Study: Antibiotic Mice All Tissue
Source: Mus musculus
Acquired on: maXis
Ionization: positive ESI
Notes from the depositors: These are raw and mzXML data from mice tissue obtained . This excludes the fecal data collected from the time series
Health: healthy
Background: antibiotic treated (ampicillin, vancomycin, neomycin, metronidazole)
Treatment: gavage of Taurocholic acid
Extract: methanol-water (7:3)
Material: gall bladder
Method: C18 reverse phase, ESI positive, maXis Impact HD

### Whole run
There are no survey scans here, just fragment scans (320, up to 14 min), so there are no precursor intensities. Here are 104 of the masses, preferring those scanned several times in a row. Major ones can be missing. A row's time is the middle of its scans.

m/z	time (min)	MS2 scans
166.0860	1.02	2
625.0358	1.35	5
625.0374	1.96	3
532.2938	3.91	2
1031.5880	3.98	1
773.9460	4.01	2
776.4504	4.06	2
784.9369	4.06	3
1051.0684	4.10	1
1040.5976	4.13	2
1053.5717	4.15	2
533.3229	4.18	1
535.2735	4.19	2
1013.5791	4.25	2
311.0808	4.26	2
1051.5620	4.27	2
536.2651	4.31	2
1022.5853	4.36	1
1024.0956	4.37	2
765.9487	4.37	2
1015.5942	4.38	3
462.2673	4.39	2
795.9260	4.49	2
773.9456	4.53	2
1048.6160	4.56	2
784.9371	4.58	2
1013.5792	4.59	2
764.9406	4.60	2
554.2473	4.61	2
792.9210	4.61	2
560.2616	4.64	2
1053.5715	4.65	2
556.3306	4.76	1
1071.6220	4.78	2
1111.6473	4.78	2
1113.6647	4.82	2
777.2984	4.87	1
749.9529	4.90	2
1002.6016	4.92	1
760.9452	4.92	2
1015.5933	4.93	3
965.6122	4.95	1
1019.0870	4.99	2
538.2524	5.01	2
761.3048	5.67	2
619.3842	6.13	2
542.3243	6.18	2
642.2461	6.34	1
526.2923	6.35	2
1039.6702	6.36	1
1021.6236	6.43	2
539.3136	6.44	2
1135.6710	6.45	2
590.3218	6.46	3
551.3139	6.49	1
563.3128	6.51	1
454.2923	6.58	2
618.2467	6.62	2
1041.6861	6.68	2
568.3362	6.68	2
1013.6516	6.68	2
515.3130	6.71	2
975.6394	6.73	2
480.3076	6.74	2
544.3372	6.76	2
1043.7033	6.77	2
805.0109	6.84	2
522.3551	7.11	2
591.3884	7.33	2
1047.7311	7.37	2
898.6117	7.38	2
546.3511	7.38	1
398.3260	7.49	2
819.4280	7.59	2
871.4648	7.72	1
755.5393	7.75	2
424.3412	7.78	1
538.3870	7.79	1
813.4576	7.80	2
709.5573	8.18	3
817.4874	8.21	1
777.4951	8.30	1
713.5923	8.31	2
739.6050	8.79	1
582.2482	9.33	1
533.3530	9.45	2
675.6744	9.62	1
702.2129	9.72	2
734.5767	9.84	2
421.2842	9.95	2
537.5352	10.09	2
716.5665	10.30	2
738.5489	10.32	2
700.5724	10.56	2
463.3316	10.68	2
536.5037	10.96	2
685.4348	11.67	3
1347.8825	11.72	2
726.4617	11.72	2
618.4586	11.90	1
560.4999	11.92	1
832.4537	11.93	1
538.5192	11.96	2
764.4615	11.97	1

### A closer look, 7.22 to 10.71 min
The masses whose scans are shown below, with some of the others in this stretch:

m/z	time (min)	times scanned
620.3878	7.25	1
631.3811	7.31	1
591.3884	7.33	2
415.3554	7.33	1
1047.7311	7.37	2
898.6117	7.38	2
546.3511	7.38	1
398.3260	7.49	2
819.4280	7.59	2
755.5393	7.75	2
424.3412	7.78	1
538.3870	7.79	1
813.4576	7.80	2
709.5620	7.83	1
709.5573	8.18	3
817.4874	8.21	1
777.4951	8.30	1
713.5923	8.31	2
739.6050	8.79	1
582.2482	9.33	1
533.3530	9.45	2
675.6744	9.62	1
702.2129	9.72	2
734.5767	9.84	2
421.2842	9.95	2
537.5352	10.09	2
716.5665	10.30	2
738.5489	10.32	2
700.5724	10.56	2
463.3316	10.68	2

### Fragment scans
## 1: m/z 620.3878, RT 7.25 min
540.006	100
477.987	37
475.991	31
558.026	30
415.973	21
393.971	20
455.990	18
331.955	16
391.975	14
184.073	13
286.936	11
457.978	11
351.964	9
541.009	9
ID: Tentative composition C31H59NO9P+. This scan alone may not settle the call. Much of the strong signal is not assigned to this ion.

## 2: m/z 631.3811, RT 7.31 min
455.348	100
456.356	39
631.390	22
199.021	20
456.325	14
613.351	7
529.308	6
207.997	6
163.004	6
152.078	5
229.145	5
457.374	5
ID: Likely formula C34H56O9 ([M+Na]+, ion C34H56NaO9+).
Fragment ions: 199.021 C6H8NaO6+; 455.348 C28H48NaO3+; 456.325 C29H44O4+•; 456.356 C28H49NaO3+•

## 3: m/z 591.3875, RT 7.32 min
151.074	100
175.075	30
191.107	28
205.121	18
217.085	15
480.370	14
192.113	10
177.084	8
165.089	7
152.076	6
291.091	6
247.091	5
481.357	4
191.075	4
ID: Tentative composition C34H55O8+. This scan alone may not settle the call.
Fragment ions: 151.074 C9H11O2+; 175.075 C11H11O2+; 191.107 C12H15O2+; 192.113 C12H16O2+•; 205.121 C13H17O2+

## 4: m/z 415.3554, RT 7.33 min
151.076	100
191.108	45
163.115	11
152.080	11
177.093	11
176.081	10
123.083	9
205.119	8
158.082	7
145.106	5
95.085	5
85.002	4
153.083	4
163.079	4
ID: Tentative composition C28H47O2+. Class: Prenol lipids. This scan alone may not settle the call.
Fragment ions: 95.085 C7H11+; 151.076 C9H11O2+
Possible structures for C28H46O2 [M+H]+ (probability): 13% CC(C)=CCCC(C)CCCC(C)CCCC1(C)CCc2c(C)c(O)cc(C)c2O1; 12% CC(=CCCC1(C)CCc2cc(O)c(C)c(C)c2O1)CCCC(C)CCCC(C)C; 75% other

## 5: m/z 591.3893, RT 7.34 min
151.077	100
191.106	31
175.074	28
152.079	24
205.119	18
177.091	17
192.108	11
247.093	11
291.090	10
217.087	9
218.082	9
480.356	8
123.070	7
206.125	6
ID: Tentative composition C34H55O8+. This scan alone may not settle the call.

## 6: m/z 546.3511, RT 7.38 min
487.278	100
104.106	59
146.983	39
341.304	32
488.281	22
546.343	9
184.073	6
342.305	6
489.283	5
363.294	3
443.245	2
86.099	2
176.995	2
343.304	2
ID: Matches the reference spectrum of LPC 18:0: C26H54NO7P, ion [M+Na]+. Belongs to lysophosphatidylcholine.
Fragment ions: 104.106 C5H14NO+; 341.304 C21H41O3+; 487.278 C23H45NaO7P+

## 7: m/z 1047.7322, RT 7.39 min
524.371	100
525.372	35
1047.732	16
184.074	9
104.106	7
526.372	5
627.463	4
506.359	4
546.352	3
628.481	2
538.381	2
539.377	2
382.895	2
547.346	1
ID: Appears at about the same time as scan 6, and together they fit one molecule, C26H54NO7P, as [M+Na]+ there and [2M+H]+ here. That would make the ion C52H109N2O14P2+.

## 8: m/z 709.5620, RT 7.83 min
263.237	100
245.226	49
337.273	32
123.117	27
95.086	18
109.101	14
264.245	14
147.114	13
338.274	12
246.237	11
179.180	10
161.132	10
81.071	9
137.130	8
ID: Composition C42H77O8+; not identified further.
Fragment ions: 81.071 C6H9+; 95.086 C7H11+; 109.101 C8H13+; 123.117 C9H15+; 161.132 C12H17+; 245.226 C18H29+; 263.237 C18H31O+; 337.273 C21H37O3+

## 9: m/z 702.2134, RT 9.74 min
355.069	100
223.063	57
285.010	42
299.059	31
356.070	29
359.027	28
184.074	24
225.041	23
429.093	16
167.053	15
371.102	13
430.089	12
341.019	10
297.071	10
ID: Reads as siloxane background ion.

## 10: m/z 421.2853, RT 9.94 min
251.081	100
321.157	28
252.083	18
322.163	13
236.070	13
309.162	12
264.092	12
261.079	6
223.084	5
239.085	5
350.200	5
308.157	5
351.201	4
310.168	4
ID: Likely formula C27H36N2O2 ([M+H]+, ion C27H37N2O2+). This scan alone may not settle the call.
Fragment ions: 236.070 C15H10NO2+; 251.081 C15H11N2O2+
Possible structures for C27H36N2O2 [M+H]+ (probability): 8% 1-(2-ethylhexylamino)-4-(pentylamino)anthracene-9,10-dione, CCCCCNc1ccc(NCC(CC)CCCC)c2c1C(=O)c1ccccc1C2=O; 6% CCCCCCCCNc1ccc(NCCCCC)c2c1C(=O)c1ccccc1C2=O (in silico); 86% other

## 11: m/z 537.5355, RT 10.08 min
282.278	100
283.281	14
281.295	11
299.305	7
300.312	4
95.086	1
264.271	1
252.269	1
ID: [M+H]+ of C34H68N2O2; a weak lead is N-[2-(hexadecanoylamino)ethyl]hexadecanamide, CCCCCCCCCCCCCCCC(=O)NCCNC(=O)CCCCCCCCCCCCCCC or something close to it. Class: Fatty Acyls.
Fragment ions: 281.295 C18H37N2+; 282.278 C18H36NO+; 299.305 C18H39N2O+

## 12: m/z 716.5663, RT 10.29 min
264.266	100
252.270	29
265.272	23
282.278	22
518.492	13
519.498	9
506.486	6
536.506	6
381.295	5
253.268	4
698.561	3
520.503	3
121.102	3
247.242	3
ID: Composition C40H78NO9+; not identified further. This scan alone may not settle the call.

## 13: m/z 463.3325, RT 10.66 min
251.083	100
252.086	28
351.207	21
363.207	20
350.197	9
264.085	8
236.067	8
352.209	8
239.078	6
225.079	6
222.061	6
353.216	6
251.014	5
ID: Composition C30H43N2O2+; not identified further. This scan alone may not settle the call.

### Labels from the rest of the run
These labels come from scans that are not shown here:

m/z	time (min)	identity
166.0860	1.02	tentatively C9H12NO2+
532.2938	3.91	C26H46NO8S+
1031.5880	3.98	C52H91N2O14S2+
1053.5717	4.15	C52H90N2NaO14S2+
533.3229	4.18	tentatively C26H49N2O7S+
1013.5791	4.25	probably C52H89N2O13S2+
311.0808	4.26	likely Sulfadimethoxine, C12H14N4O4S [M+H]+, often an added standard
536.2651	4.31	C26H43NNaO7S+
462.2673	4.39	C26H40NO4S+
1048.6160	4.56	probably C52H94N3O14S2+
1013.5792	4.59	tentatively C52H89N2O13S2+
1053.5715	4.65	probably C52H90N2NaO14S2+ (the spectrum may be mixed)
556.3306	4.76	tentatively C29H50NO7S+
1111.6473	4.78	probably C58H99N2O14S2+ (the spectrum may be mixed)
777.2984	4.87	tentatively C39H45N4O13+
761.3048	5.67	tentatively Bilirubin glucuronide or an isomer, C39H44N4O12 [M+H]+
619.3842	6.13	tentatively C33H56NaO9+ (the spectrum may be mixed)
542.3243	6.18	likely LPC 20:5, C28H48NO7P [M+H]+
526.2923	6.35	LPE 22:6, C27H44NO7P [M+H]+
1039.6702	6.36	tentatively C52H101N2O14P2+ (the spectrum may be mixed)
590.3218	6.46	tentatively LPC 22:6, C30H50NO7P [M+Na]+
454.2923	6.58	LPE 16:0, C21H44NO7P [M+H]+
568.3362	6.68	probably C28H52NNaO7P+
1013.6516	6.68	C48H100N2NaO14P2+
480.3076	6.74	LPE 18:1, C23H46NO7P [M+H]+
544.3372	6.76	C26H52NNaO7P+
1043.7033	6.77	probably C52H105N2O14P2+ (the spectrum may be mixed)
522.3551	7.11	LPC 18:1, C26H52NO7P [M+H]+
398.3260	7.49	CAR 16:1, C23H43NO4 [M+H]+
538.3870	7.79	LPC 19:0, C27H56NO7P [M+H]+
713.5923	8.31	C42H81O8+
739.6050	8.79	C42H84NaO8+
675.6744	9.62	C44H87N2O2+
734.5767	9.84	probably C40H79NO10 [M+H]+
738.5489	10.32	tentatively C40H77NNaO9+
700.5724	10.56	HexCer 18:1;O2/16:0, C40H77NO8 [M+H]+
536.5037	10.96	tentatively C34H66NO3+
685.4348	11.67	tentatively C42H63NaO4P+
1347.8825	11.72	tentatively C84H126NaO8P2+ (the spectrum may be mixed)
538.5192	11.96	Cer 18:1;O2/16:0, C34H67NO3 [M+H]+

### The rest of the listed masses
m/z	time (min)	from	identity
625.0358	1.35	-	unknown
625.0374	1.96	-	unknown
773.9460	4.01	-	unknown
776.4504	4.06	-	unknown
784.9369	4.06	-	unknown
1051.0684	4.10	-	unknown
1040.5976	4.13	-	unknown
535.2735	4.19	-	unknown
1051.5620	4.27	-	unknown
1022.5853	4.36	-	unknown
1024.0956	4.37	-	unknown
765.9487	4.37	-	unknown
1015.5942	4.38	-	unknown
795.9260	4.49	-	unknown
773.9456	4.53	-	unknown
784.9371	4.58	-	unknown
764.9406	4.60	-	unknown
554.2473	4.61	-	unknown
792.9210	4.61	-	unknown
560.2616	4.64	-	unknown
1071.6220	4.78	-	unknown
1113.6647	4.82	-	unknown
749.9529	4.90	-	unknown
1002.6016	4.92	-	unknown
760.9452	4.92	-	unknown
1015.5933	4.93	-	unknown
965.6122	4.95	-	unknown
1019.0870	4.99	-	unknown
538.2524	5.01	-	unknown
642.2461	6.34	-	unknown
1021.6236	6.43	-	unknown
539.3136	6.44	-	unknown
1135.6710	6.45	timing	probably [2M+H]+ of the molecule that gives 590.3218 (tentatively LPC 22:6)
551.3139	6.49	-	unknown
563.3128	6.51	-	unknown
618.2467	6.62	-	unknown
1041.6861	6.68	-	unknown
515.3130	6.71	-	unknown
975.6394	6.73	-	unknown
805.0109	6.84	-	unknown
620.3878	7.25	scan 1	tentatively C31H59NO9P+ (the spectrum may be mixed)
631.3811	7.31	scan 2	probably C34H56O9 [M+Na]+
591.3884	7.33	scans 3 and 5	tentatively C34H55O8+
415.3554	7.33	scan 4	tentatively C28H47O2+
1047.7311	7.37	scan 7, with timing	probably [2M+H]+ of the molecule that gives 546.3511 (putatively LPC 18:0)
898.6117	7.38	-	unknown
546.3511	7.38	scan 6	putatively LPC 18:0, C26H54NO7P [M+Na]+
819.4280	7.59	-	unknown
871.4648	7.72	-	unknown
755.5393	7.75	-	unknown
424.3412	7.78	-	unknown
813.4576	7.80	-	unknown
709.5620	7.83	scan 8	C42H77O8+
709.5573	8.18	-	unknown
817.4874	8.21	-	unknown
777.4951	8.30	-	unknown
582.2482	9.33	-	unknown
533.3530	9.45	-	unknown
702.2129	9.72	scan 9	probably a siloxane background ion
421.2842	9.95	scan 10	probably C27H36N2O2 [M+H]+
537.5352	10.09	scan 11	tentatively N-[2-(hexadecanoylamino)ethyl]hexadecanamide or an isomer, C34H68N2O2 [M+H]+, usually a lab contaminant
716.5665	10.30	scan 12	probably C40H78NO9+
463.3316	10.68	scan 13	probably C30H43N2O2+
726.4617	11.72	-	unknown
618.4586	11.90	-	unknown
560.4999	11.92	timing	probably [M+Na]+ of the molecule that gives 538.5192 (Cer 18:1;O2/16:0)
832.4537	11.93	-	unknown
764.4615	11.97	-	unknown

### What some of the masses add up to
- At 6.46 min, 2 masses probably come from one molecule, tentatively LPC 22:6 (C30H50NO7P): 590.3218 [M+Na]+ and 1135.6710 [2M+H]+.
- At 7.38 min, 2 masses probably come from one molecule, putatively LPC 18:0 (C26H54NO7P): 546.3511 [M+Na]+ and 1047.7311 [2M+H]+.
- At 11.96 min, 2 masses probably come from one molecule, Cer 18:1;O2/16:0 (C34H67NO3): 538.5192 [M+H]+ and 560.4999 [M+Na]+.